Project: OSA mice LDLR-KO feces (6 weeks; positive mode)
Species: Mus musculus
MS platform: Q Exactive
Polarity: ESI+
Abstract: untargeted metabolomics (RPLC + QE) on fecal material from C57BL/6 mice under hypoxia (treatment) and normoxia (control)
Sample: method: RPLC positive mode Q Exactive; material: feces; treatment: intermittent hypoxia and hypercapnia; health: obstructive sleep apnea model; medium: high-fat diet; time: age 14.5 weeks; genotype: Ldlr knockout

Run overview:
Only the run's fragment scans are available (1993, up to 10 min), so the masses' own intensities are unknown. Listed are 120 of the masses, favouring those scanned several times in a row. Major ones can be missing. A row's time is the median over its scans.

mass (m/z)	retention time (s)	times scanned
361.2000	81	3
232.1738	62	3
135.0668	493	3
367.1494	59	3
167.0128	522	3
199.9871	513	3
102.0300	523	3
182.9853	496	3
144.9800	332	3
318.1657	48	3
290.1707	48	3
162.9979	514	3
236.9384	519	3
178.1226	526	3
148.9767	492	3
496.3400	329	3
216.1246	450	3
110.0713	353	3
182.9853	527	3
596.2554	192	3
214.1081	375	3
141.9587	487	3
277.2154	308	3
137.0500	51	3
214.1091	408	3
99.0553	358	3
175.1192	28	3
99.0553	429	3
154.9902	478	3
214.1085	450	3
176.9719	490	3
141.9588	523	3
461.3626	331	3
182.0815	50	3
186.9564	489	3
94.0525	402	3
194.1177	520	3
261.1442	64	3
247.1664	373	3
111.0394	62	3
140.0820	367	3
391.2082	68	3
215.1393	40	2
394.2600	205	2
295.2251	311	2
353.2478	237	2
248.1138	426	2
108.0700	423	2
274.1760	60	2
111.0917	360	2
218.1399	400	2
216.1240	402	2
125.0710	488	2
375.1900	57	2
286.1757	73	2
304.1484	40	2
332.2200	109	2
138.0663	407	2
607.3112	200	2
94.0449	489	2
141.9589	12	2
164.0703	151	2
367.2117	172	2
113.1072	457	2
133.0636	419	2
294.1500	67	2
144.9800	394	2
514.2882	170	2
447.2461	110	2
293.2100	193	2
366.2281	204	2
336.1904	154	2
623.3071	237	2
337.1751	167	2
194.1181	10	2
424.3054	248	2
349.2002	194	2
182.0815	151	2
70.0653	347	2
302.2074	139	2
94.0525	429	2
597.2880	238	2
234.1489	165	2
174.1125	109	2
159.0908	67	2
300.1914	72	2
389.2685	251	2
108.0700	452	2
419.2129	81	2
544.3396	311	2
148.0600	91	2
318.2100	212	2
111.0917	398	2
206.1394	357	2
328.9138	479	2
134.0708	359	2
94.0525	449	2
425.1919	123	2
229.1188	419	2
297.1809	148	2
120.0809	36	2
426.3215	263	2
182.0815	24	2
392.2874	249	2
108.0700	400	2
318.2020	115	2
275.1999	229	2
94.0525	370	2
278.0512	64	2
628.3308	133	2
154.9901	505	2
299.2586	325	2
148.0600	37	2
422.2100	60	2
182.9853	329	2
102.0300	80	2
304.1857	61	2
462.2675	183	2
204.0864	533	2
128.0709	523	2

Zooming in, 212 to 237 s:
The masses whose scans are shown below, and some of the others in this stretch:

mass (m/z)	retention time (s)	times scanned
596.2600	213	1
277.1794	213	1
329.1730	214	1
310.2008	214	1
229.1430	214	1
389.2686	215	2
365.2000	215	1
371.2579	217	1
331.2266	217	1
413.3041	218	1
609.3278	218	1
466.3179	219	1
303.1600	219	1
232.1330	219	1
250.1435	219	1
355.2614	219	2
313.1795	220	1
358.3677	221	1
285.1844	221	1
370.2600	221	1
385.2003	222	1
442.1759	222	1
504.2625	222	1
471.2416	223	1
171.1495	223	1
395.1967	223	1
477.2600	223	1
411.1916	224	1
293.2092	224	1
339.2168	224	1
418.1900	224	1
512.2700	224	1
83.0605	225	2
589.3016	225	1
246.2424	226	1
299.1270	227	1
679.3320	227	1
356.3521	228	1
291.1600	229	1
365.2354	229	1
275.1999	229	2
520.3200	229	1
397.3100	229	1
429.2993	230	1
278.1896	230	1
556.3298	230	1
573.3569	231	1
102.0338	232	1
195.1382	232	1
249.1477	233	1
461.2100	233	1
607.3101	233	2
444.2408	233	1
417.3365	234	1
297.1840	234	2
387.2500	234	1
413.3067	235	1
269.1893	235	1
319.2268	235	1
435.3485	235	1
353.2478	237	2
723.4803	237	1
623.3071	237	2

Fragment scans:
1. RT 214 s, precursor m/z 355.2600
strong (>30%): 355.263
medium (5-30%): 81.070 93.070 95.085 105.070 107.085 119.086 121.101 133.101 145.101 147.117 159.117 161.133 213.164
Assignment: Low-mass fragments fit 159.117 C12H15+, 145.101 C11H13+, 107.085 C8H11+, 93.070 C7H9+, 81.070 C6H9+. Candidate ion formulas, none certain: C19H35N2O4+, score 0.30. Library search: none.

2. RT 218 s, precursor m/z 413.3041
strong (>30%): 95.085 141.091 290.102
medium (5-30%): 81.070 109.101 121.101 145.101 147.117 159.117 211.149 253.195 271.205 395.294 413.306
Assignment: Mass differences fit H2O to 395.294. Assigned product ions: 395.294 C27H39O2+, 253.195 C19H25+, 211.149 C16H19+, 141.091 C8H13O2+, 95.085 C7H11+, 81.070 C6H9+. The ion is C27H41O3+.

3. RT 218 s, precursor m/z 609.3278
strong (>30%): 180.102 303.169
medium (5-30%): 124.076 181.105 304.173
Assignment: Assigned ions: 303.169 C17H23N2O3+, 180.102 C10H14NO2+. Best ion formula, uncertain: C33H45N4O7+.

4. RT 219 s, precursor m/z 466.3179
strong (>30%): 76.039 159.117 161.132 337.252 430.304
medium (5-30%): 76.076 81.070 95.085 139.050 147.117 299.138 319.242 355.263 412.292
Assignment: [M+H]+ of C26H43NO6; probably glycohyocholic acid, CC(CCC(=O)NCC(=O)O)C1CCC2C3C(O)C(O)C4CC(O)CCC4(C)C3CCC12C or a near isomer.

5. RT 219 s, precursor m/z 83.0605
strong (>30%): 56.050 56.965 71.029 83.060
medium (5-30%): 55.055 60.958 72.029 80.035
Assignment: Mass differences fit HCN to 56.050. The ion is C4H7N2+. This scan alone may not settle the call.

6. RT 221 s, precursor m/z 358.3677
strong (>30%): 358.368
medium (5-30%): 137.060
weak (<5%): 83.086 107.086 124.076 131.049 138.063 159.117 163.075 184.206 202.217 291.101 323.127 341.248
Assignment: Best ion formula, uncertain: C22H48NO2+.

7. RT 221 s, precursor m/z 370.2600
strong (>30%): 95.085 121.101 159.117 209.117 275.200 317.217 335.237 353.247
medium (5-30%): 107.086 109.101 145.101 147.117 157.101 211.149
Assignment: Ion C20H36NO5+, likely [M+NH4]+ of C20H32O5; structure open.

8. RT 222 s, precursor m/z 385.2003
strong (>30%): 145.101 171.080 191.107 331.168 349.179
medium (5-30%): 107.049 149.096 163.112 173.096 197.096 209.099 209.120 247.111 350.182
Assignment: Mass differences fit 2 H2O to 349.179, 3 H2O to 331.168. Best ion formula, uncertain: C23H29O5+.

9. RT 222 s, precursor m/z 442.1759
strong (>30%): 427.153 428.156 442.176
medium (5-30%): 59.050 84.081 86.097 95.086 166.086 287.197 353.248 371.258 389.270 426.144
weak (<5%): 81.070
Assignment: Low-mass fragments fit 95.086 C7H11+, 86.097 C5H12N+, 84.081 C5H10N+, 59.050 C3H7O+. Formula: undetermined. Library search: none.

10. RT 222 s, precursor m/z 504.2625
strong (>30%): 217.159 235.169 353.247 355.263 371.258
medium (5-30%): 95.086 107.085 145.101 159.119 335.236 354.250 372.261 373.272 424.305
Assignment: Mass differences fit SO3 to 424.305. Best ion formula, uncertain: C24H42NO8S+.

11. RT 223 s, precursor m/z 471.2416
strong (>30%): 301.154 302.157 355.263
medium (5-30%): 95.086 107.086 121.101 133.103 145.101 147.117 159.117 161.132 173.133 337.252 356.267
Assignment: Low-mass fragments fit 159.117 C12H15+, 147.117 C11H15+, 145.101 C11H13+, 107.086 C8H11+, 95.086 C7H11+. Formula: undetermined. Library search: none.

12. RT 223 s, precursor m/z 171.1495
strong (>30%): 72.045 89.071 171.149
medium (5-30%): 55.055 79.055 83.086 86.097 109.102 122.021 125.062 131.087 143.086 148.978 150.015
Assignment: Assigned product ions: 89.071 C3H9N2O+, 83.086 C6H11+, 72.045 C3H6NO+. Tentatively 3-Cyclohexyl-1,1-dimethylurea, CN(C)C(=O)NC1CCCCC1 (C9H18N2O, [M+H]+).
Possible structures for C9H18N2O [M+H]+ (probability):
  3-Cyclohexyl-1,1-dimethylurea, CN(C)C(=O)NC1CCCCC1 0.61
  something else 0.39

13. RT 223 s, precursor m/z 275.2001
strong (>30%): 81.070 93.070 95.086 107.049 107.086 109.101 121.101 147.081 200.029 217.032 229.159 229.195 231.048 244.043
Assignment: Mass differences fit CH2O2 to 229.195, C2H6O to 229.159. Low-mass fragments fit 121.101 C9H13+, 109.101 C8H13+, 107.086 C8H11+, 95.086 C7H11+, 81.070 C6H9+. Formula: undetermined. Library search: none.

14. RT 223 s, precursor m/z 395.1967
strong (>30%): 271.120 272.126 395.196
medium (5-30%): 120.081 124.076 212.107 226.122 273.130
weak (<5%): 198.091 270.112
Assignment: Peaks explained: 272.126 C16H18NO3+, 270.112 C16H16NO3+, 226.122 C15H16NO+, 212.107 C14H14NO+, 124.076 C7H10NO+, 120.081 C8H10N+. Best ion formula, uncertain: C23H27N2O4+.

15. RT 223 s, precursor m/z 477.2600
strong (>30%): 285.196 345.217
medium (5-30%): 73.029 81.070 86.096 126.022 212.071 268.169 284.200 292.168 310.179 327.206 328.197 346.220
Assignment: Mass differences fit C5H8O4 to 345.217. Low-mass fragments fit 86.096 C5H12N+, 81.070 C6H9+, 73.029 C3H5O2+. Candidate ion formulas, none certain: C25H37N2O7+, score 0.14. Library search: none.

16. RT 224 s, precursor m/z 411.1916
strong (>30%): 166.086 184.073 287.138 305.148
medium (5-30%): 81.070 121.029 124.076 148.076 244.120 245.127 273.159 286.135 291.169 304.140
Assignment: Low-mass fragments fit 81.070 C6H9+. Candidate ion formulas, none certain: C23H27N2O5+, score 0.47. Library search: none.

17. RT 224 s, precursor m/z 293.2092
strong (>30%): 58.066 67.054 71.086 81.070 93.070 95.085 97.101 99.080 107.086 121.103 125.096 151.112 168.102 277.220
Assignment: Low-mass fragments fit 107.086 C8H11+, 95.085 C7H11+, 81.070 C6H9+, 67.054 C5H7+, 58.066 C3H8N+. Formula: undetermined. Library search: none.

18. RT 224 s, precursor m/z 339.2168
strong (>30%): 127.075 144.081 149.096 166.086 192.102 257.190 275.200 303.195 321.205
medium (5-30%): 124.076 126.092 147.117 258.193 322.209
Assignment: Mass differences fit H2O to 321.205, 2 H2O to 303.195, CH2O2 + H2O to 275.200. Best ion formula, uncertain: C19H31O5+. This ion alone may not settle the call.

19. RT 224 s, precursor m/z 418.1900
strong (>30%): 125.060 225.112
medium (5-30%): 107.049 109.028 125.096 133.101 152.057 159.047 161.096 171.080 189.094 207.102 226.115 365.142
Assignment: Low-mass fragments fit 133.101 C10H13+. Candidate ion formulas, none certain: C19H32NO7S+, score 0.17. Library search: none.

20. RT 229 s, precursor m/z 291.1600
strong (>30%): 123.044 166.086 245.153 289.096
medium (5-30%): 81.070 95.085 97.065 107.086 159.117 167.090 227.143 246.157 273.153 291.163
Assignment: Mass differences fit CH2O2 to 245.153, CH2O2 + H2O to 227.143. Low-mass fragments fit 159.117 C12H15+, 107.086 C8H11+, 95.085 C7H11+, 81.070 C6H9+. Formula: undetermined. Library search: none.

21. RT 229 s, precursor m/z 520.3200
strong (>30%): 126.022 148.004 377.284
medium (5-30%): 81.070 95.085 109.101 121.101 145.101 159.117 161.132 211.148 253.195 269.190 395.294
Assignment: Low-mass fragments fit 161.132 C12H17+, 159.117 C12H15+, 145.101 C11H13+, 109.101 C8H13+, 95.085 C7H11+. Formula: undetermined. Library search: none.

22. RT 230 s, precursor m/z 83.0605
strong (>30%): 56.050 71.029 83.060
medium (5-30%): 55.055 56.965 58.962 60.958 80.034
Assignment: Mass differences fit HCN to 56.050. The ion is C4H7N2+. This scan alone may not settle the call.

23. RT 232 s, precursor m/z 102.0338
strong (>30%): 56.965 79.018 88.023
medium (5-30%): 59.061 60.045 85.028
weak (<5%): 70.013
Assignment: Formula: undetermined. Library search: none.

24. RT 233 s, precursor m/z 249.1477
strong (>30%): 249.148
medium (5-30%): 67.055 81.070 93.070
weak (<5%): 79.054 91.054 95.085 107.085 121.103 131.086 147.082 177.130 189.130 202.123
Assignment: Fragment formulas: 93.070 C7H9+, 81.070 C6H9+, 67.055 C5H7+. Ion C15H21O3+, likely [M+H]+ of C15H20O3; structure open.
Possible structures for C15H20O3 [M+H]+ (probability):
  Atractylenolide III, C=C1CCCC2(C)CC3(O)OC(=O)C(C)=C3CC12 0.15
  Rupestonic acid, C=C(C(=O)O)C1CCC(C)C2CC(=O)C(C)=C2C1 0.04
  something else 0.81

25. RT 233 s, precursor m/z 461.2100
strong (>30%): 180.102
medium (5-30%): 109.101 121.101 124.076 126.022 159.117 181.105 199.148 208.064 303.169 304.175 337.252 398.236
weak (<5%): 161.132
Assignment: Low-mass fragments fit 159.117 C12H15+, 121.101 C9H13+, 109.101 C8H13+. Candidate ion formulas, none certain: C24H33N2O5S+, score 0.13. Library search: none.

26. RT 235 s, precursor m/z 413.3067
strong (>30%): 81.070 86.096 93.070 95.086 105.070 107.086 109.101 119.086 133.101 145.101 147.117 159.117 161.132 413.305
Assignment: Low-mass fragments fit 159.117 C12H15+, 145.101 C11H13+, 107.086 C8H11+, 95.086 C7H11+, 81.070 C6H9+. Formula: undetermined. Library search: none.

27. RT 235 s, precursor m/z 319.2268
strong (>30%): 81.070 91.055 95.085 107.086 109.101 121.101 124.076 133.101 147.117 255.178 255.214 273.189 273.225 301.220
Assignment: Ion C20H31O3+, likely [M+H]+ of C20H30O3; structure open.
Possible structures (probability):
  Steviol, C=C1CC23CCC4C(C)(C(=O)O)CCCC4(C)C2CCC1(O)C3 as [M+H]+ 0.04
  Isosteviol, CC12CCC3C(CCC4C(C)(C(=O)O)CCCC34C)(CC1=O)C2 as [M+H]+ 0.04
  C=C1CCC2C(C)(C(=O)O)CCCC2(C)C1CCC(=CCO)CO as [M+H-H2O]+ 0.04
  Pterokaurene L3, C=C1CC23CCC4C(C)(C(=O)O)CCCC4(C)C2(O)CCC1C3 as [M+H]+ 0.03
  something else 0.85

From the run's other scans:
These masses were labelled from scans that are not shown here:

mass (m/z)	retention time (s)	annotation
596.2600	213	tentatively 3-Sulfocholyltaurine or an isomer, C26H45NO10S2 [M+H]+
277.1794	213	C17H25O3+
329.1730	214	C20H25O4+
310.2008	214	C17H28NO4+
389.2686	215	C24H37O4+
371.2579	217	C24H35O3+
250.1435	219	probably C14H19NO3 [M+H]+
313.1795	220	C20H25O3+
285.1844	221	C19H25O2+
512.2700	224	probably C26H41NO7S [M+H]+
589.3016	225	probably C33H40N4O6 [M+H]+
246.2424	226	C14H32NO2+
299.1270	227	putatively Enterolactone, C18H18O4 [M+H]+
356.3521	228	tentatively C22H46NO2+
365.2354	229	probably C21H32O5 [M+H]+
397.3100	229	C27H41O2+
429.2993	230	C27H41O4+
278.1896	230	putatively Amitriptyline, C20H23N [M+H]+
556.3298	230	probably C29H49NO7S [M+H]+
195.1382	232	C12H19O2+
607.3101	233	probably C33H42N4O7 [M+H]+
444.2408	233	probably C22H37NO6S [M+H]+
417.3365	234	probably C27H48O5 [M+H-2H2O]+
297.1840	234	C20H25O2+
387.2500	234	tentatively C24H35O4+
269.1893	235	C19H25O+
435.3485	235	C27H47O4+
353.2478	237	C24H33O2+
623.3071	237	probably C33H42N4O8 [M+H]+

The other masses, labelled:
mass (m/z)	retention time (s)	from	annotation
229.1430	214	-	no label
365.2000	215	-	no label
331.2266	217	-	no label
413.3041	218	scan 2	C27H41O3+
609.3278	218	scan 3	tentatively C33H45N4O7+
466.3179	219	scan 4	likely glycohyocholic acid or an isomer, C26H43NO6 [M+H]+
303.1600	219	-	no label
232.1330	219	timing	probably [M+H-H2O]+ of the molecule that gives 250.1435 (C14H19NO3)
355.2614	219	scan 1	no label
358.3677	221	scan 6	tentatively C22H48NO2+
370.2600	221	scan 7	probably C20H32O5 [M+NH4]+
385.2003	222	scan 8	tentatively C23H29O5+
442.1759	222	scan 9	no label
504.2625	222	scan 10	tentatively C24H42NO8S+
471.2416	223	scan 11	no label
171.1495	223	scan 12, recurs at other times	tentatively 3-Cyclohexyl-1,1-dimethylurea, C9H18N2O [M+H]+ (perhaps background, or a peak's tail)
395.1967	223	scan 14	tentatively C23H27N2O4+
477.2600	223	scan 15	no label
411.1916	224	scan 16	no label
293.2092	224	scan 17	no label
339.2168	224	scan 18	tentatively C19H31O5+
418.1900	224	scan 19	no label
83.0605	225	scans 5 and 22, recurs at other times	probably C4H7N2+ (perhaps background, or a peak's tail)
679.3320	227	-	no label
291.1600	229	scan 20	no label
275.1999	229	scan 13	no label
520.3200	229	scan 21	no label
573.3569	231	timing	probably [M+NH4]+ of the molecule that gives 556.3298 (C29H49NO7S)
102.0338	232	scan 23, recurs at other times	no label (perhaps background, or a peak's tail)
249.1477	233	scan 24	probably C15H20O3 [M+H]+
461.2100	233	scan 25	no label
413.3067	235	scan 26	no label
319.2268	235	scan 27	probably C20H30O3 [M+H]+
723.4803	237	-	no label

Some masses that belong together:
- At 219 s, 2 masses probably come from one molecule, C14H19NO3: 250.1435 [M+H]+ and 232.1330 [M+H-H2O]+.
- At 230 s, 2 masses probably come from one molecule, C29H49NO7S: 556.3298 [M+H]+ and 573.3569 [M+NH4]+.